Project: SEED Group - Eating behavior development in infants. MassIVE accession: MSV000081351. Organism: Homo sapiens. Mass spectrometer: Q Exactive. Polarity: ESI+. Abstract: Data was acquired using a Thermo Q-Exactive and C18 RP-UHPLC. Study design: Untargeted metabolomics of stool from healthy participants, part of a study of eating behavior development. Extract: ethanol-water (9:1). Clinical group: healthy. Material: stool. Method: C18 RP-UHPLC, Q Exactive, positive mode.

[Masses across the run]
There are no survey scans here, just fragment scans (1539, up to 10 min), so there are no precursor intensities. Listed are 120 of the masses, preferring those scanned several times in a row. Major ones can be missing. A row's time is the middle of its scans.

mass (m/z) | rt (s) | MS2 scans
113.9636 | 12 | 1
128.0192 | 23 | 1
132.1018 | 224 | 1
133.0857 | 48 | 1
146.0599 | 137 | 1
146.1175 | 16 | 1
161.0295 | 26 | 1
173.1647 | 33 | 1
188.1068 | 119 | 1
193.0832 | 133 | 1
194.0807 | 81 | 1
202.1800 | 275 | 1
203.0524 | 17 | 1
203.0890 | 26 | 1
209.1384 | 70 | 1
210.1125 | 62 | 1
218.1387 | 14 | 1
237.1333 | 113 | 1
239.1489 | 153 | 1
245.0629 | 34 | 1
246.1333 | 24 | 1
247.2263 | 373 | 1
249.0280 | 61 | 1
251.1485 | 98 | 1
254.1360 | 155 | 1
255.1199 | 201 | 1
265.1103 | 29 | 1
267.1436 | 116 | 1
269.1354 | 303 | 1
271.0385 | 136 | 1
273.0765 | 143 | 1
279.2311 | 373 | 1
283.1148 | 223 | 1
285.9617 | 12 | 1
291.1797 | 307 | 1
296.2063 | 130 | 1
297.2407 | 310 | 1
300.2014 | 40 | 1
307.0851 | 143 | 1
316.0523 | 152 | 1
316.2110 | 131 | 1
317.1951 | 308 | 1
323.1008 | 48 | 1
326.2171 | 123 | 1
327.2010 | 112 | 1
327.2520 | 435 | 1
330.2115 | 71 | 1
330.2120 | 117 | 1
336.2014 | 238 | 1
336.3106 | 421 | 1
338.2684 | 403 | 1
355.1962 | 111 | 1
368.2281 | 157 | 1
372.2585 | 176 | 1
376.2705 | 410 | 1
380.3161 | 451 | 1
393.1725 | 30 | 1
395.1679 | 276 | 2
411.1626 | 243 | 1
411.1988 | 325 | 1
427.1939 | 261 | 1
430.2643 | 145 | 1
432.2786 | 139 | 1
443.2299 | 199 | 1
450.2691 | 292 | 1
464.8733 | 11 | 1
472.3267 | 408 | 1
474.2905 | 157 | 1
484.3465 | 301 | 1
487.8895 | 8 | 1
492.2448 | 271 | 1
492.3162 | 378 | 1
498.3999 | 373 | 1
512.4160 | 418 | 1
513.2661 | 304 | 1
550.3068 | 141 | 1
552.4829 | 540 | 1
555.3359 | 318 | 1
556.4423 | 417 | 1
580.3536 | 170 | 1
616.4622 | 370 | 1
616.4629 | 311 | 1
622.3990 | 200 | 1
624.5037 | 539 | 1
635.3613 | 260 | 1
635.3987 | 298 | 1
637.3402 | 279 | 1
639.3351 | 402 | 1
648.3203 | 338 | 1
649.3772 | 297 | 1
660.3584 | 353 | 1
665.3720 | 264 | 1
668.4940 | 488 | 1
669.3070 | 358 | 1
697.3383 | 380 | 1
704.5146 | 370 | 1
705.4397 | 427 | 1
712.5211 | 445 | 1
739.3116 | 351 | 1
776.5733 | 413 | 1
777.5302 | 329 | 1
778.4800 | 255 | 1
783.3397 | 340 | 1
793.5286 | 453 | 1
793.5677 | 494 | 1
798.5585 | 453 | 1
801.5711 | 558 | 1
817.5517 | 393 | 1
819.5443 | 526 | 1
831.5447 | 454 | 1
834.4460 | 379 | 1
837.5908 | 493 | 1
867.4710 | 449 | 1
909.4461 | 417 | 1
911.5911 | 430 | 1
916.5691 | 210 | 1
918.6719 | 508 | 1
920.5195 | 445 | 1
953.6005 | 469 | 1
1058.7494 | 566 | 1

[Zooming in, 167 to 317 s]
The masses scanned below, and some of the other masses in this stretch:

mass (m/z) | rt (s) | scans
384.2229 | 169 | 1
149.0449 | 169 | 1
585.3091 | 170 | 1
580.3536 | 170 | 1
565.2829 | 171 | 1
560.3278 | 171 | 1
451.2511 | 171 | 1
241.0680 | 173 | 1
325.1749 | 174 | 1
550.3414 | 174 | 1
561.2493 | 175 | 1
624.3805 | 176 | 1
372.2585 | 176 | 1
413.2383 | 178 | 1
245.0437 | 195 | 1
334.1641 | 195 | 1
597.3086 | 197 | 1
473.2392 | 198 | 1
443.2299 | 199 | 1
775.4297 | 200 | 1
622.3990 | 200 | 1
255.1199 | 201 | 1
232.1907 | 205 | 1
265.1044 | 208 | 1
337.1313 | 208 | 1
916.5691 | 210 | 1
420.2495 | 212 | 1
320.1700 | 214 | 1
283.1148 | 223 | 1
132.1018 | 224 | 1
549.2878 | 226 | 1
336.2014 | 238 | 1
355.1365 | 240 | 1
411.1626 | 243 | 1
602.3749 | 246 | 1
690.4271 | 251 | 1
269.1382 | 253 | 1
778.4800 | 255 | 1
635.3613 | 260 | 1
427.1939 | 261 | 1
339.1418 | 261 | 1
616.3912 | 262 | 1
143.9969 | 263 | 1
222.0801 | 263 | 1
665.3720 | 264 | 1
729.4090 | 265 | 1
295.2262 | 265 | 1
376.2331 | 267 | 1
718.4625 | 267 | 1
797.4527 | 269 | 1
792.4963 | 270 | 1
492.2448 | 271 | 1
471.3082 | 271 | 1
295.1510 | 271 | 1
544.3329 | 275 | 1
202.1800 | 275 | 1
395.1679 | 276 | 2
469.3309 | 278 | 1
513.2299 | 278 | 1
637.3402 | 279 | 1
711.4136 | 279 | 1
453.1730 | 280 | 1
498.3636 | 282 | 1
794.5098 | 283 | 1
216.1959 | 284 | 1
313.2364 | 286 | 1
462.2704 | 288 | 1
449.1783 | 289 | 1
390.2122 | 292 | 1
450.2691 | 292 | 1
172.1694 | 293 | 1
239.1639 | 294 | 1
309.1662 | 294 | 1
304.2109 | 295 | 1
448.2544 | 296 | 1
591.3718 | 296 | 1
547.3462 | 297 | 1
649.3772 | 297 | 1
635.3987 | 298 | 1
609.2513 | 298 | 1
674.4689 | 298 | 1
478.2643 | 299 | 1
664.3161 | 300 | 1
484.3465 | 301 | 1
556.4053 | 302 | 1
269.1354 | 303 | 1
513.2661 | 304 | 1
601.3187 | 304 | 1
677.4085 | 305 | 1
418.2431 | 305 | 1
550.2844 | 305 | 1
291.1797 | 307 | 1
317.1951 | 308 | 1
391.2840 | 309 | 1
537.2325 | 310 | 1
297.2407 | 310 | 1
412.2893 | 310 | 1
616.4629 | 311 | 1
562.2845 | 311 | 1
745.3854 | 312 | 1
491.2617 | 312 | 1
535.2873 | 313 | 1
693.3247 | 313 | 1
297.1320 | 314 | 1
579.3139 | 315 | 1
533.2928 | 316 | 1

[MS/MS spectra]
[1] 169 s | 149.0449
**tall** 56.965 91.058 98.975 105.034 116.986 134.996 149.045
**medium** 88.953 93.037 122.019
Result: Not annotated.

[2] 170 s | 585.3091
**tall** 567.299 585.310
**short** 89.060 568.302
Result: Likely formula C24H50O14 ([M+Na]+, ion C24H50NaO14+). This ion alone may not settle the call. Estimated probability 0.71.
Annotated peaks: 567.299 C24H48NaO13+; 585.310 C24H50NaO14+ (precursor)

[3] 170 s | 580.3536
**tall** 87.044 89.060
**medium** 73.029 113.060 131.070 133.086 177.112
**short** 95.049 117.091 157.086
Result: Appears at about the same time as scan 2, and together they fit one molecule, C24H50O14, as [M+Na]+ there and [M+NH4]+ here. So this ion is probably C24H54NO14+.
Annotated peaks: 73.029 C3H5O2+; 87.044 C4H7O2+; 89.060 C4H9O2+; 95.049 C6H7O+; 113.060 C6H9O2+; 117.091 C6H13O2+; 131.070 C6H11O3+; 157.086 C8H13O3+; 177.112 C8H17O4+
Structure candidates for C24H50O14 [M+NH4]+, most likely first: OCCOCCOCCOCCOCCOCCOCCOCCOCCOCCOCCOCCOO, p=20%; OCCOCCOCCOCCOCCOCCOOCCOCCOCCOCCOCCOCCO, p=4%; something else, p=76%

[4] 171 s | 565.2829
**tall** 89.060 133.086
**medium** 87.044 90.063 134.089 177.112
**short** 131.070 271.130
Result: Likely formula C24H46O13 ([M+Na]+, ion C24H46NaO13+). This ion alone may not settle the call. Estimated probability 0.80.
Annotated peaks: 87.044 C4H7O2+; 89.060 C4H9O2+; 177.112 C8H17O4+

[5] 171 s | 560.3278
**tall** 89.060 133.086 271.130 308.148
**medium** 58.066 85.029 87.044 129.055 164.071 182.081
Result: Appears at about the same time as scan 4, and together they fit one molecule, C24H46O13, as [M+Na]+ there and [M+NH4]+ here. That would make the ion C24H50NO13+.
Annotated peaks: 85.029 C4H5O2+; 87.044 C4H7O2+; 89.060 C4H9O2+; 129.055 C6H9O3+; 164.071 C9H10NO2+; 182.081 C9H12NO3+; 308.148 C16H22NO5+

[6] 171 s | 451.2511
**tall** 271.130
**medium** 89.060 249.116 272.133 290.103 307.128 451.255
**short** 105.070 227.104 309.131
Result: Ion formula probably C20H36N4NaO6+. This ion alone may not settle the call. Estimated probability 0.56.
Annotated peaks: 89.060 C4H9O2+; 105.070 C8H9+; 249.116 C6H18N4NaO5+; 307.128 C13H20N2NaO5+; 451.255 C20H36N4NaO6+ (precursor)

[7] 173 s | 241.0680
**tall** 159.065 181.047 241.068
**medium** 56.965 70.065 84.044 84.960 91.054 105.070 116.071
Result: Losses from the precursor: C2H4O2 to 181.047. Fragments with one fitting formula: 91.054 C7H7+, 84.044 C4H6NO+, 70.065 C4H8N+.

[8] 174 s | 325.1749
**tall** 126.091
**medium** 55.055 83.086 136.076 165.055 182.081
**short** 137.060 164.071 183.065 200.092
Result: Ion formula probably C16H25N2O5+. Estimated probability 0.58.
Annotated peaks: 55.055 C4H7+; 83.086 C6H11+; 126.091 C7H12NO+; 136.076 C8H10NO+; 164.071 C9H10NO2+; 165.055 C9H9O3+; 182.081 C9H12NO3+; 200.092 C9H14NO4+

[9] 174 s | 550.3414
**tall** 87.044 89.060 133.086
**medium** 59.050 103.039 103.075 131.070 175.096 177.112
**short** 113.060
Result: Likely formula C23H48O13 ([M+NH4]+, ion C23H52NO13+). Estimated probability 0.88.
Annotated peaks: 59.050 C3H7O+; 87.044 C4H7O2+; 89.060 C4H9O2+; 103.039 C4H7O3+; 103.075 C5H11O2+; 113.060 C6H9O2+; 131.070 C6H11O3+; 175.096 C8H15O4+; 177.112 C8H17O4+

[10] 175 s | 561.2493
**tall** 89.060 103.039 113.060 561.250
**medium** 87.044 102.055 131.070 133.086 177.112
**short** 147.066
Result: Fragments with one fitting formula: 103.039 C4H7O3+, 102.055 C4H8NO2+, 89.060 C4H9O2+, 87.044 C4H7O2+. Often a marker: 89.060 (polyethylene glycol unit); isomers are possible. Ranked ion formulas (unconfirmed): C21H41N2O15+, score 0.17.

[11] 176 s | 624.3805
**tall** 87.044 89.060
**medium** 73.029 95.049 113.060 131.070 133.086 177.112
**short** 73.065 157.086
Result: Fragments with one fitting formula: 89.060 C4H9O2+, 87.044 C4H7O2+, 73.029 C3H5O2+. Often a marker: 89.060 (polyethylene glycol unit); isomers are possible.

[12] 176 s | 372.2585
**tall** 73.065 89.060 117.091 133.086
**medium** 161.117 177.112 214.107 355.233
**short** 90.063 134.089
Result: Likely CCOCCOCCOCCOCCOCCOCCOCCO (C16H34O8, [M+NH4]+). Estimated probability 0.73. Class: Organooxygen compounds.
Annotated peaks: 73.065 C4H9O+ from *CCOCC; 89.060 C4H9O2+; 117.091 C6H13O2+ from *CCOCCOCC; 161.117 C8H17O3+ from *CCOCCOCCOCC; 177.112 C8H17O4+; 355.233 C16H35O8+
Structure candidates for C16H34O8 [M+NH4]+, most likely first: CCOCCOCCOCCOCCOCCOCCOCCO, p=73%; something else, p=27%

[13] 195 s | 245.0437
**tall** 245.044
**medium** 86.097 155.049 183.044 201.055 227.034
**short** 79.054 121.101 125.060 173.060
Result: Losses from the precursor: H2O to 227.034, CO2 to 201.055. Fragments with one fitting formula: 79.054 C6H7+.

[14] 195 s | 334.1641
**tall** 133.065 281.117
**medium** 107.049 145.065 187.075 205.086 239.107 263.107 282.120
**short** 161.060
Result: Likely formula C18H20O5 ([M+NH4]+, ion C18H24NO5+). Estimated probability 0.98.
Annotated peaks: 107.049 C7H7O+; 133.065 C9H9O+; 145.065 C10H9O+; 161.060 C10H9O2+; 187.075 C12H11O2+; 205.086 C12H13O3+; 239.107 C16H15O2+; 263.107 C18H15O2+; 281.117 C18H17O3+

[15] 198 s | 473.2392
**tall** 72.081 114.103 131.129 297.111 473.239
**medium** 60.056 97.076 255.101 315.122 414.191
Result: Likely formula C24H32N4O6 ([M+H]+, ion C24H33N4O6+). Estimated probability 0.94.
Annotated peaks: 72.081 C4H10N+; 97.076 C5H9N2+; 114.103 C5H12N3+; 131.129 C5H15N4+; 255.101 C16H15O3+; 297.111 C18H17O4+; 315.122 C18H19O5+; 414.191 C23H28NO6+; 473.239 C24H33N4O6+ (precursor)

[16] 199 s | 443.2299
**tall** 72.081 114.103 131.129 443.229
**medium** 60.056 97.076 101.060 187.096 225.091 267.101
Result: Likely formula C23H30N4O5 ([M+H]+, ion C23H31N4O5+). Estimated probability 0.97.
Annotated peaks: 72.081 C4H10N+; 97.076 C5H9N2+; 101.060 C5H9O2+; 114.103 C5H12N3+; 131.129 C5H15N4+; 187.096 C9H15O4+; 225.091 C15H13O2+; 267.101 C17H15O3+; 443.229 C23H31N4O5+ (precursor)

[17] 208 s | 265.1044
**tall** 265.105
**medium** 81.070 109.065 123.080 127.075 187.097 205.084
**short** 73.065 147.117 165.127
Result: Likely formula C12H18O5 ([M+Na]+, ion C12H18NaO5+). Estimated probability 0.96.
Annotated peaks: 73.065 C4H9O+; 81.070 C6H9+; 109.065 C7H9O+; 123.080 C8H11O+; 127.075 C7H11O2+; 147.117 C11H15+; 187.097 C9H15O4+; 205.084 C10H14NaO3+; 265.105 C12H18NaO5+ (precursor)

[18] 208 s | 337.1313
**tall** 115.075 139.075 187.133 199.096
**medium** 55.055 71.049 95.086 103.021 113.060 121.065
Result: Ranked ion formulas (unconfirmed): C14H25O7S+, score 0.67. The first would be C14H24O7S as [M+H]+. Assuming C14H25O7S+: assigned ions: 199.096 C10H15O4+, 187.133 C10H19O3+, 139.075 C8H11O2+, 121.065 C8H9O+, 115.075 C6H11O2+, 113.060 C6H9O2+, 103.021 C4H7OS+, 95.086 C7H11+, 71.049 C4H7O+, 55.055 C4H7+.

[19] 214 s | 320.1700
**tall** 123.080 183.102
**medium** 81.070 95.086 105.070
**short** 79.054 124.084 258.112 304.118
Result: Likely formula C14H22O7 ([M+NH4]+, ion C14H26NO7+). Estimated probability 0.99.
Annotated peaks: 79.054 C6H7+; 81.070 C6H9+; 95.086 C7H11+; 105.070 C8H9+; 123.080 C8H11O+; 183.102 C10H15O3+
Structure candidates for C14H22O7 [M+NH4]+, most likely first: (3,4-diacetyloxy-5,6-dimethyloxan-2-yl)methyl acetate, CC(=O)OCC1OC(C)C(C)C(OC(C)=O)C1OC(C)=O, p=10%; CC(=O)OCC1OC(C)C(OC(C)=O)C(OC(C)=O)C1C, p=3%; something else, p=87%

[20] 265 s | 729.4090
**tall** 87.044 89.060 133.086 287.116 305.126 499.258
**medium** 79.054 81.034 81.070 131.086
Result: Fragments with one fitting formula: 131.086 C10H11+, 89.060 C4H9O2+, 87.044 C4H7O2+, 81.070 C6H9+, 79.054 C6H7+. Often a marker: 89.060 (polyethylene glycol unit); isomers are possible.

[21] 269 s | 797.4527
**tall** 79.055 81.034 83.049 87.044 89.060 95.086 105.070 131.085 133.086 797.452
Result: Likely formula C36H70O17 ([M+Na]+, ion C36H70NaO17+). This ion alone may not settle the call. Estimated probability 0.70.
Annotated peaks: 79.055 C6H7+; 81.034 C5H5O+; 83.049 C5H7O+; 87.044 C4H7O2+; 89.060 C4H9O2+; 95.086 C7H11+; 105.070 C8H9+; 131.085 C10H11+; 797.452 C36H70NaO17+ (precursor)

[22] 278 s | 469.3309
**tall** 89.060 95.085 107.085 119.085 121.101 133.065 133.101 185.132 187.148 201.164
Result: Likely formula C30H44O4 ([M+H]+, ion C30H45O4+). Estimated probability 0.78. Class: Prenol lipids.
Annotated peaks: 95.085 C7H11+; 107.085 C8H11+; 119.085 C9H11+; 121.101 C9H13+; 133.065 C9H9O+; 185.132 C14H17+; 187.148 C14H19+; 201.164 C15H21+
Structure candidates for C30H44O4 [M+H]+, most likely first: CC1(C(=O)O)CCC2(C)CCC3(C)C(=C2C1)CC(=O)C1C2(C)CCC(=O)C(C)(C)C2CCC13C, p=8%; CC1(C)CCC23CCC4(C)C(CCC5C6(C)CC(=O)C(=O)C(C)(C)C6CCC54C)C2C1OC3=O, p=3%; something else, p=89%

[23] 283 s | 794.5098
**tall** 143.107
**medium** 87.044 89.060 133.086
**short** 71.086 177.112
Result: Likely formula C36H72O17 ([M+NH4]+, ion C36H76NO17+). Estimated probability 0.95.
Annotated peaks: 71.086 C5H11+; 87.044 C4H7O2+; 89.060 C4H9O2+; 143.107 C8H15O2+
Structure candidates for C36H72O17 [M+NH4]+, most likely first: CCCCCC(=O)OCCOCCOCCOCCOCCOCCOCCOCCOCCOCCOCCOCCOCCOCCOCCO (in silico), p=15%; CCC(C)(C)C(=O)OCCOCCOCCOCCOCCOCCOCCOCCOCCOCCOCCOCCOCCOCCOCCO, p=7%; something else, p=78%

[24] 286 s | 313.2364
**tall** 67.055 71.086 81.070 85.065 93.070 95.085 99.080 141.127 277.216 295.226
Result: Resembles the [M+H]+ spectrum of FA 18:2;O (m/z 297.2424); the precursor differs by +O. That gives C18H32O4 ([M+H]+). Treat the relationship as a lead only.
Annotated peaks: 67.055 C5H7+; 71.086 C5H11+; 81.070 C6H9+; 85.065 C5H9O+; 93.070 C7H9+; 95.085 C7H11+; 99.080 C6H11O+; 277.216 C18H29O2+; 295.226 C18H31O3+

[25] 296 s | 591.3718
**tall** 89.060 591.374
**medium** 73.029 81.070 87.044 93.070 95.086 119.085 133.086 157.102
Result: Likely formula C28H56O11 ([M+Na]+, ion C28H56NaO11+). Estimated probability 0.92. Class: Fatty Acyls. This ion alone may not settle the call.
Annotated peaks: 73.029 C3H5O2+; 81.070 C6H9+; 87.044 C4H7O2+; 89.060 C4H9O2+; 93.070 C7H9+; 95.086 C7H11+; 119.085 C9H11+; 157.102 C12H13+; 591.374 C28H56NaO11+ (precursor)

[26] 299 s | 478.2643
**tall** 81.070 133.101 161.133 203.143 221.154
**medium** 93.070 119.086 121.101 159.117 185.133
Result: Likely formula C22H36O10 ([M+NH4]+, ion C22H40NO10+). Estimated probability 0.97.
Annotated peaks: 81.070 C6H9+; 93.070 C7H9+; 119.086 C9H11+; 121.101 C9H13+; 159.117 C12H15+; 161.133 C12H17+; 185.133 C14H17+; 203.143 C14H19O+; 221.154 C14H21O2+

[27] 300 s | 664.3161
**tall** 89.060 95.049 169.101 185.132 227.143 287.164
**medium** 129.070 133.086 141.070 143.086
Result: Likely formula C30H46O15 ([M+NH4]+, ion C30H50NO15+). Estimated probability 0.91.
Annotated peaks: 89.060 C4H9O2+; 95.049 C6H7O+; 129.070 C10H9+; 141.070 C11H9+; 143.086 C11H11+; 169.101 C13H13+; 185.132 C14H17+; 227.143 C16H19O+; 287.164 C18H23O3+

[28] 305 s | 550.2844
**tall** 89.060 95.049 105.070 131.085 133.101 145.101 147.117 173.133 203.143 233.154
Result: Fragments with one fitting formula: 173.133 C13H17+, 147.117 C11H15+, 145.101 C11H13+, 131.085 C10H11+, 105.070 C8H9+, 89.060 C4H9O2+. Often a marker: 89.060 (polyethylene glycol unit); isomers are possible. Ranked ion formulas (unconfirmed): C25H44NO12+, score 0.39.

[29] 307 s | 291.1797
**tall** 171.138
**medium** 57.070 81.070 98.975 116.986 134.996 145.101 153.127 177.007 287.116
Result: Ion formula C14H27O6+; adduct and structure open. This ion alone may not settle the call. Estimated probability 0.90.
Annotated peaks: 57.070 C4H9+; 81.070 C6H9+; 145.101 C11H13+; 153.127 C10H17O+; 171.138 C10H19O2+

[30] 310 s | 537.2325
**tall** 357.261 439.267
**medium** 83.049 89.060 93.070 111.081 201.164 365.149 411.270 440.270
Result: Ion formula probably C22H42NaO11S+. Estimated probability 0.76.
Annotated peaks: 83.049 C5H7O+; 89.060 C4H9O2+; 93.070 C7H9+; 111.081 C7H11O+; 201.164 C15H21+; 357.261 C18H38NaO5+; 411.270 C21H40NaO6+; 439.267 C22H40NaO7+
Structure candidates for C22H42O11S [M+Na]+, most likely first: CCCCCCCCCCOCCOCCOCCOCCOC(=O)CC(C(=O)O)S(=O)(=O)O (in silico), p=10%; CCCCCCCCCCOCCOCCOCCOCCOC(=O)C(CC(=O)O)S(=O)(=O)O (in silico), p=6%; O=C(CC(C(=O)O)S(=O)(=O)O)OCCCCCCCCCCCCOCCOCCOCCO, p=4%; something else, p=80%

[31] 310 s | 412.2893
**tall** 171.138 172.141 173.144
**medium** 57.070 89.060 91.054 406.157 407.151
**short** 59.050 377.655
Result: Fragments with one fitting formula: 91.054 C7H7+, 89.060 C4H9O2+, 57.070 C4H9+.

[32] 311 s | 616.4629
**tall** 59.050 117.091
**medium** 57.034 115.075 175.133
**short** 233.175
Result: Likely PPG (10), CC(O)COC(C)COC(C)COC(C)COC(C)COC(C)COC(C)COC(C)COC(C)COC(C)CO (C30H62O11, [M+NH4]+). Estimated probability 0.81. Class: Organooxygen compounds.
Annotated peaks: 57.034 C3H5O+; 59.050 C3H7O+; 115.075 C6H11O2+; 117.091 C6H13O2+; 175.133 C9H19O3+; 233.175 C12H25O4+
Structure candidates for C30H62O11 [M+NH4]+, most likely first: PPG (10), CC(O)COC(C)COC(C)COC(C)COC(C)COC(C)COC(C)COC(C)COC(C)COC(C)CO, p=81%; CC(O)COC(C)COC(C)COC(C)COC(C)COCC(C)OCC(C)OCC(C)OCC(C)OCC(C)O, p=6%; something else, p=13%

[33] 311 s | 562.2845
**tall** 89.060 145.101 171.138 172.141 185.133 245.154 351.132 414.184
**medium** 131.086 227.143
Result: Likely formula C26H40O12 ([M+NH4]+, ion C26H44NO12+). A better scan would help confirm this. Estimated probability 0.88.
Annotated peaks: 89.060 C4H9O2+; 131.086 C10H11+; 145.101 C11H13+; 171.138 C10H19O2+; 185.133 C14H17+; 227.143 C16H19O+; 245.154 C16H21O2+

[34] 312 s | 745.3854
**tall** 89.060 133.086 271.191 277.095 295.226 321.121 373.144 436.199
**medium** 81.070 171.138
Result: Fragments with one fitting formula: 89.060 C4H9O2+, 81.070 C6H9+. Often a marker: 89.060 (polyethylene glycol unit); isomers are possible.

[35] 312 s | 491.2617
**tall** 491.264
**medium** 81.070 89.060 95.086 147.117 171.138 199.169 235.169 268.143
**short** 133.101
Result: Fragments with one fitting formula: 147.117 C11H15+, 95.086 C7H11+, 89.060 C4H9O2+, 81.070 C6H9+. Often a marker: 89.060 (polyethylene glycol unit); isomers are possible.

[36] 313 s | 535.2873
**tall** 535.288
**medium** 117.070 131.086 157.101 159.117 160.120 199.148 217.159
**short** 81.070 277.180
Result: Fragments with one fitting formula: 159.117 C12H15+, 157.101 C12H13+, 131.086 C10H11+, 117.070 C9H9+, 81.070 C6H9+.

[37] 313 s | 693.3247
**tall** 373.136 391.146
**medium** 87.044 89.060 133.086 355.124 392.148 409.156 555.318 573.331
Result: Fragments with one fitting formula: 89.060 C4H9O2+, 87.044 C4H7O2+. Often a marker: 89.060 (polyethylene glycol unit); isomers are possible. Ranked ion formulas (unconfirmed): C32H54O14P+, score 0.09.

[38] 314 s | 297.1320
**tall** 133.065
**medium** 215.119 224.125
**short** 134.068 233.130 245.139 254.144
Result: Ion formula probably C15H21O6+. A better scan would help confirm this. Estimated probability 0.74.
Annotated peaks: 133.065 C9H9O+

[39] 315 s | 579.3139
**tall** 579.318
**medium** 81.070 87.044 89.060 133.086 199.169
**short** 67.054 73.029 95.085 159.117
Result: Fragments with one fitting formula: 159.117 C12H15+, 95.085 C7H11+, 89.060 C4H9O2+, 87.044 C4H7O2+, 81.070 C6H9+, 73.029 C3H5O2+, 67.054 C5H7+. Often a marker: 89.060 (polyethylene glycol unit); isomers are possible. Ranked ion formulas (unconfirmed): C31H47O10+, score 0.23.

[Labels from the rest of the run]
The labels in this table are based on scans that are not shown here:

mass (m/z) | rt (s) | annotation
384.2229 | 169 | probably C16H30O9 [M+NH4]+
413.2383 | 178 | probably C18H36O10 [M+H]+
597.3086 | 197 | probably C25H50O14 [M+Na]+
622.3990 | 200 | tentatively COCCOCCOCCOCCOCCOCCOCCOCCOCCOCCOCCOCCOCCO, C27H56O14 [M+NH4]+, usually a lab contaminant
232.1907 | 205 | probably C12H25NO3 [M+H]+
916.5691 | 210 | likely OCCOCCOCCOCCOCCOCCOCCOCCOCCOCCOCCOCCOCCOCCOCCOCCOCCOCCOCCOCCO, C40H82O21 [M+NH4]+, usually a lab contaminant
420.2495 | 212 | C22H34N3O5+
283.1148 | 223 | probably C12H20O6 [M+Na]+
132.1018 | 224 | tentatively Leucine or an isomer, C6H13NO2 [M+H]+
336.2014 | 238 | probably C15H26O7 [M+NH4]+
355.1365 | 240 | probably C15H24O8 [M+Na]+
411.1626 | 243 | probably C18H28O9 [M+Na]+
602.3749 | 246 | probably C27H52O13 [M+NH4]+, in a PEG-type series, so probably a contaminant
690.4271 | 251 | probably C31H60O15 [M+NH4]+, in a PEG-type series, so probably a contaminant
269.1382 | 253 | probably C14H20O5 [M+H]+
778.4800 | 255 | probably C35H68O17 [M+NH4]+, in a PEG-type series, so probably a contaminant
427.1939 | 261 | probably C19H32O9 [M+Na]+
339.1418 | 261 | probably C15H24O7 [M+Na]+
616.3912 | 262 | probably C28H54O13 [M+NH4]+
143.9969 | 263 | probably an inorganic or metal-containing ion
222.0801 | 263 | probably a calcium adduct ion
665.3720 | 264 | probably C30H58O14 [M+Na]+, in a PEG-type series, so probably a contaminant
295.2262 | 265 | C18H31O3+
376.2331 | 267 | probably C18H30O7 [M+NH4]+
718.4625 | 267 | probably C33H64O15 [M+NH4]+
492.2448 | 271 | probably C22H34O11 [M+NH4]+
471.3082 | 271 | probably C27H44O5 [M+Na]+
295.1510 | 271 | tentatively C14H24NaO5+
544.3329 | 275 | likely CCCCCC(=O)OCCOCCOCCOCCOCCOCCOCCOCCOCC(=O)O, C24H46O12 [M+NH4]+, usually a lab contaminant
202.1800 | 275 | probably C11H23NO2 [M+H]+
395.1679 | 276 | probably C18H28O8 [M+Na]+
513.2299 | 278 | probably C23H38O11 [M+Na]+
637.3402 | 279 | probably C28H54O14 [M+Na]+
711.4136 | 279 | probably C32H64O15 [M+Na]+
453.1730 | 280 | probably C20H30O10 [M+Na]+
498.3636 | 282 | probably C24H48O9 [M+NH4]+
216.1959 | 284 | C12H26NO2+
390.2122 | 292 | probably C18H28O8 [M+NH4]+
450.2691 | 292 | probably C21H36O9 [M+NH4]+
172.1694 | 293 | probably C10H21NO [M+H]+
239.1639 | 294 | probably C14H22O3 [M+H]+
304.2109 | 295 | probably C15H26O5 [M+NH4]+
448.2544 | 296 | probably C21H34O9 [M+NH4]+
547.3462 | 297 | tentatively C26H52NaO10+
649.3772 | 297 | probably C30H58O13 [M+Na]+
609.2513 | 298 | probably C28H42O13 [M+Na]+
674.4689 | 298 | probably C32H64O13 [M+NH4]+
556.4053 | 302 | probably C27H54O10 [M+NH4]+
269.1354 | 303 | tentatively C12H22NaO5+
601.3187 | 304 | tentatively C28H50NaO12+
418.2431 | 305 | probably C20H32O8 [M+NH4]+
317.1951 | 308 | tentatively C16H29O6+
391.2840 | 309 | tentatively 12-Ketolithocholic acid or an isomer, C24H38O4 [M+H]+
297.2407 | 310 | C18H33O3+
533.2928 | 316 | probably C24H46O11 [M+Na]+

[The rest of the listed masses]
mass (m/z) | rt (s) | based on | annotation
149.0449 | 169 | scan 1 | unknown
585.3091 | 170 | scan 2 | probably C24H50O14 [M+Na]+
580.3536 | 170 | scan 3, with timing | probably [M+NH4]+ of the molecule that gives 585.3091 (C24H50O14)
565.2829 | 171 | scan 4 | probably C24H46O13 [M+Na]+
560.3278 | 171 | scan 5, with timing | probably [M+NH4]+ of the molecule that gives 565.2829 (C24H46O13)
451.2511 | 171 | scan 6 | tentatively C20H36N4NaO6+
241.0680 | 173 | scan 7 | unknown
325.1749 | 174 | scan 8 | tentatively C16H25N2O5+
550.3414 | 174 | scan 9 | probably C23H48O13 [M+NH4]+, in a PEG-type series, so probably a contaminant
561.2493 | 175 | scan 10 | unknown
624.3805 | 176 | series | likely an ethoxylated polymer, in a series 44.026 Da apart in neutral mass
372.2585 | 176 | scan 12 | likely CCOCCOCCOCCOCCOCCOCCOCCO, C16H34O8 [M+NH4]+, usually a lab contaminant
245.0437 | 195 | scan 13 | unknown
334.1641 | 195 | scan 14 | probably C18H20O5 [M+NH4]+
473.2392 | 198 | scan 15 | probably C24H32N4O6 [M+H]+
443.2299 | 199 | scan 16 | probably C23H30N4O5 [M+H]+
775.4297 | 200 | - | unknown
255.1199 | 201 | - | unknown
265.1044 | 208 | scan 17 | probably C12H18O5 [M+Na]+
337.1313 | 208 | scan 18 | unknown
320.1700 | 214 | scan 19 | probably C14H22O7 [M+NH4]+
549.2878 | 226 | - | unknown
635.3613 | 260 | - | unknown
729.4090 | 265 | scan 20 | unknown
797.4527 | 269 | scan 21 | probably C36H70O17 [M+Na]+
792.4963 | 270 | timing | probably [M+NH4]+ of the molecule that gives 797.4527 (C36H70O17)
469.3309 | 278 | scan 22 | probably C30H44O4 [M+H]+
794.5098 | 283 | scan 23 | probably C36H72O17 [M+NH4]+
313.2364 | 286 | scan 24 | probably C18H32O4 [M+H]+
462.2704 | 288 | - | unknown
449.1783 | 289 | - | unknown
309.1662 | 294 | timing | probably [M+Na]+ of the molecule that gives 304.2109 (C15H26O5)
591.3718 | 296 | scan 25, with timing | probably C28H56O11 [M+Na]+, though it may just be [M+H-2H2O]+ of the molecule that gives 649.3772 (C30H58O13)
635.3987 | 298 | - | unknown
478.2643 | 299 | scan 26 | probably C22H36O10 [M+NH4]+
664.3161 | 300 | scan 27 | probably C30H46O15 [M+NH4]+
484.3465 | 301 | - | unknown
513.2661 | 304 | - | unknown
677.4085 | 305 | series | likely an ethoxylated polymer, in a series 44.026 Da apart in neutral mass
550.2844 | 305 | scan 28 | unknown
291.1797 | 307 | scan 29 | probably C14H27O6+
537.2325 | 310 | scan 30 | tentatively C22H42NaO11S+
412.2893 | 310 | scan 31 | unknown
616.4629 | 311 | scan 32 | likely PPG (10), C30H62O11 [M+NH4]+, usually a lab contaminant
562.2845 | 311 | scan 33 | probably C26H40O12 [M+NH4]+
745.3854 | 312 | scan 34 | unknown
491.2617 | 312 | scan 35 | unknown
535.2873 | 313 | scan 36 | unknown
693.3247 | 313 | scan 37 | unknown
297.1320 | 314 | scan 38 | tentatively C15H21O6+
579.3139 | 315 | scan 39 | unknown

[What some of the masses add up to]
- At 170 s, 2 masses probably come from one molecule, C24H50O14: 585.3091 [M+Na]+ and 580.3536 [M+NH4]+.
- At 171 s, 2 masses probably come from one molecule, C24H46O13: 565.2829 [M+Na]+ and 560.3278 [M+NH4]+.
- At 269 s, 2 masses probably come from one molecule, C36H70O17: 797.4527 [M+Na]+ and 792.4963 [M+NH4]+.
- At 295 s, 2 masses probably come from one molecule, C15H26O5: 304.2109 [M+NH4]+ and 309.1662 [M+Na]+.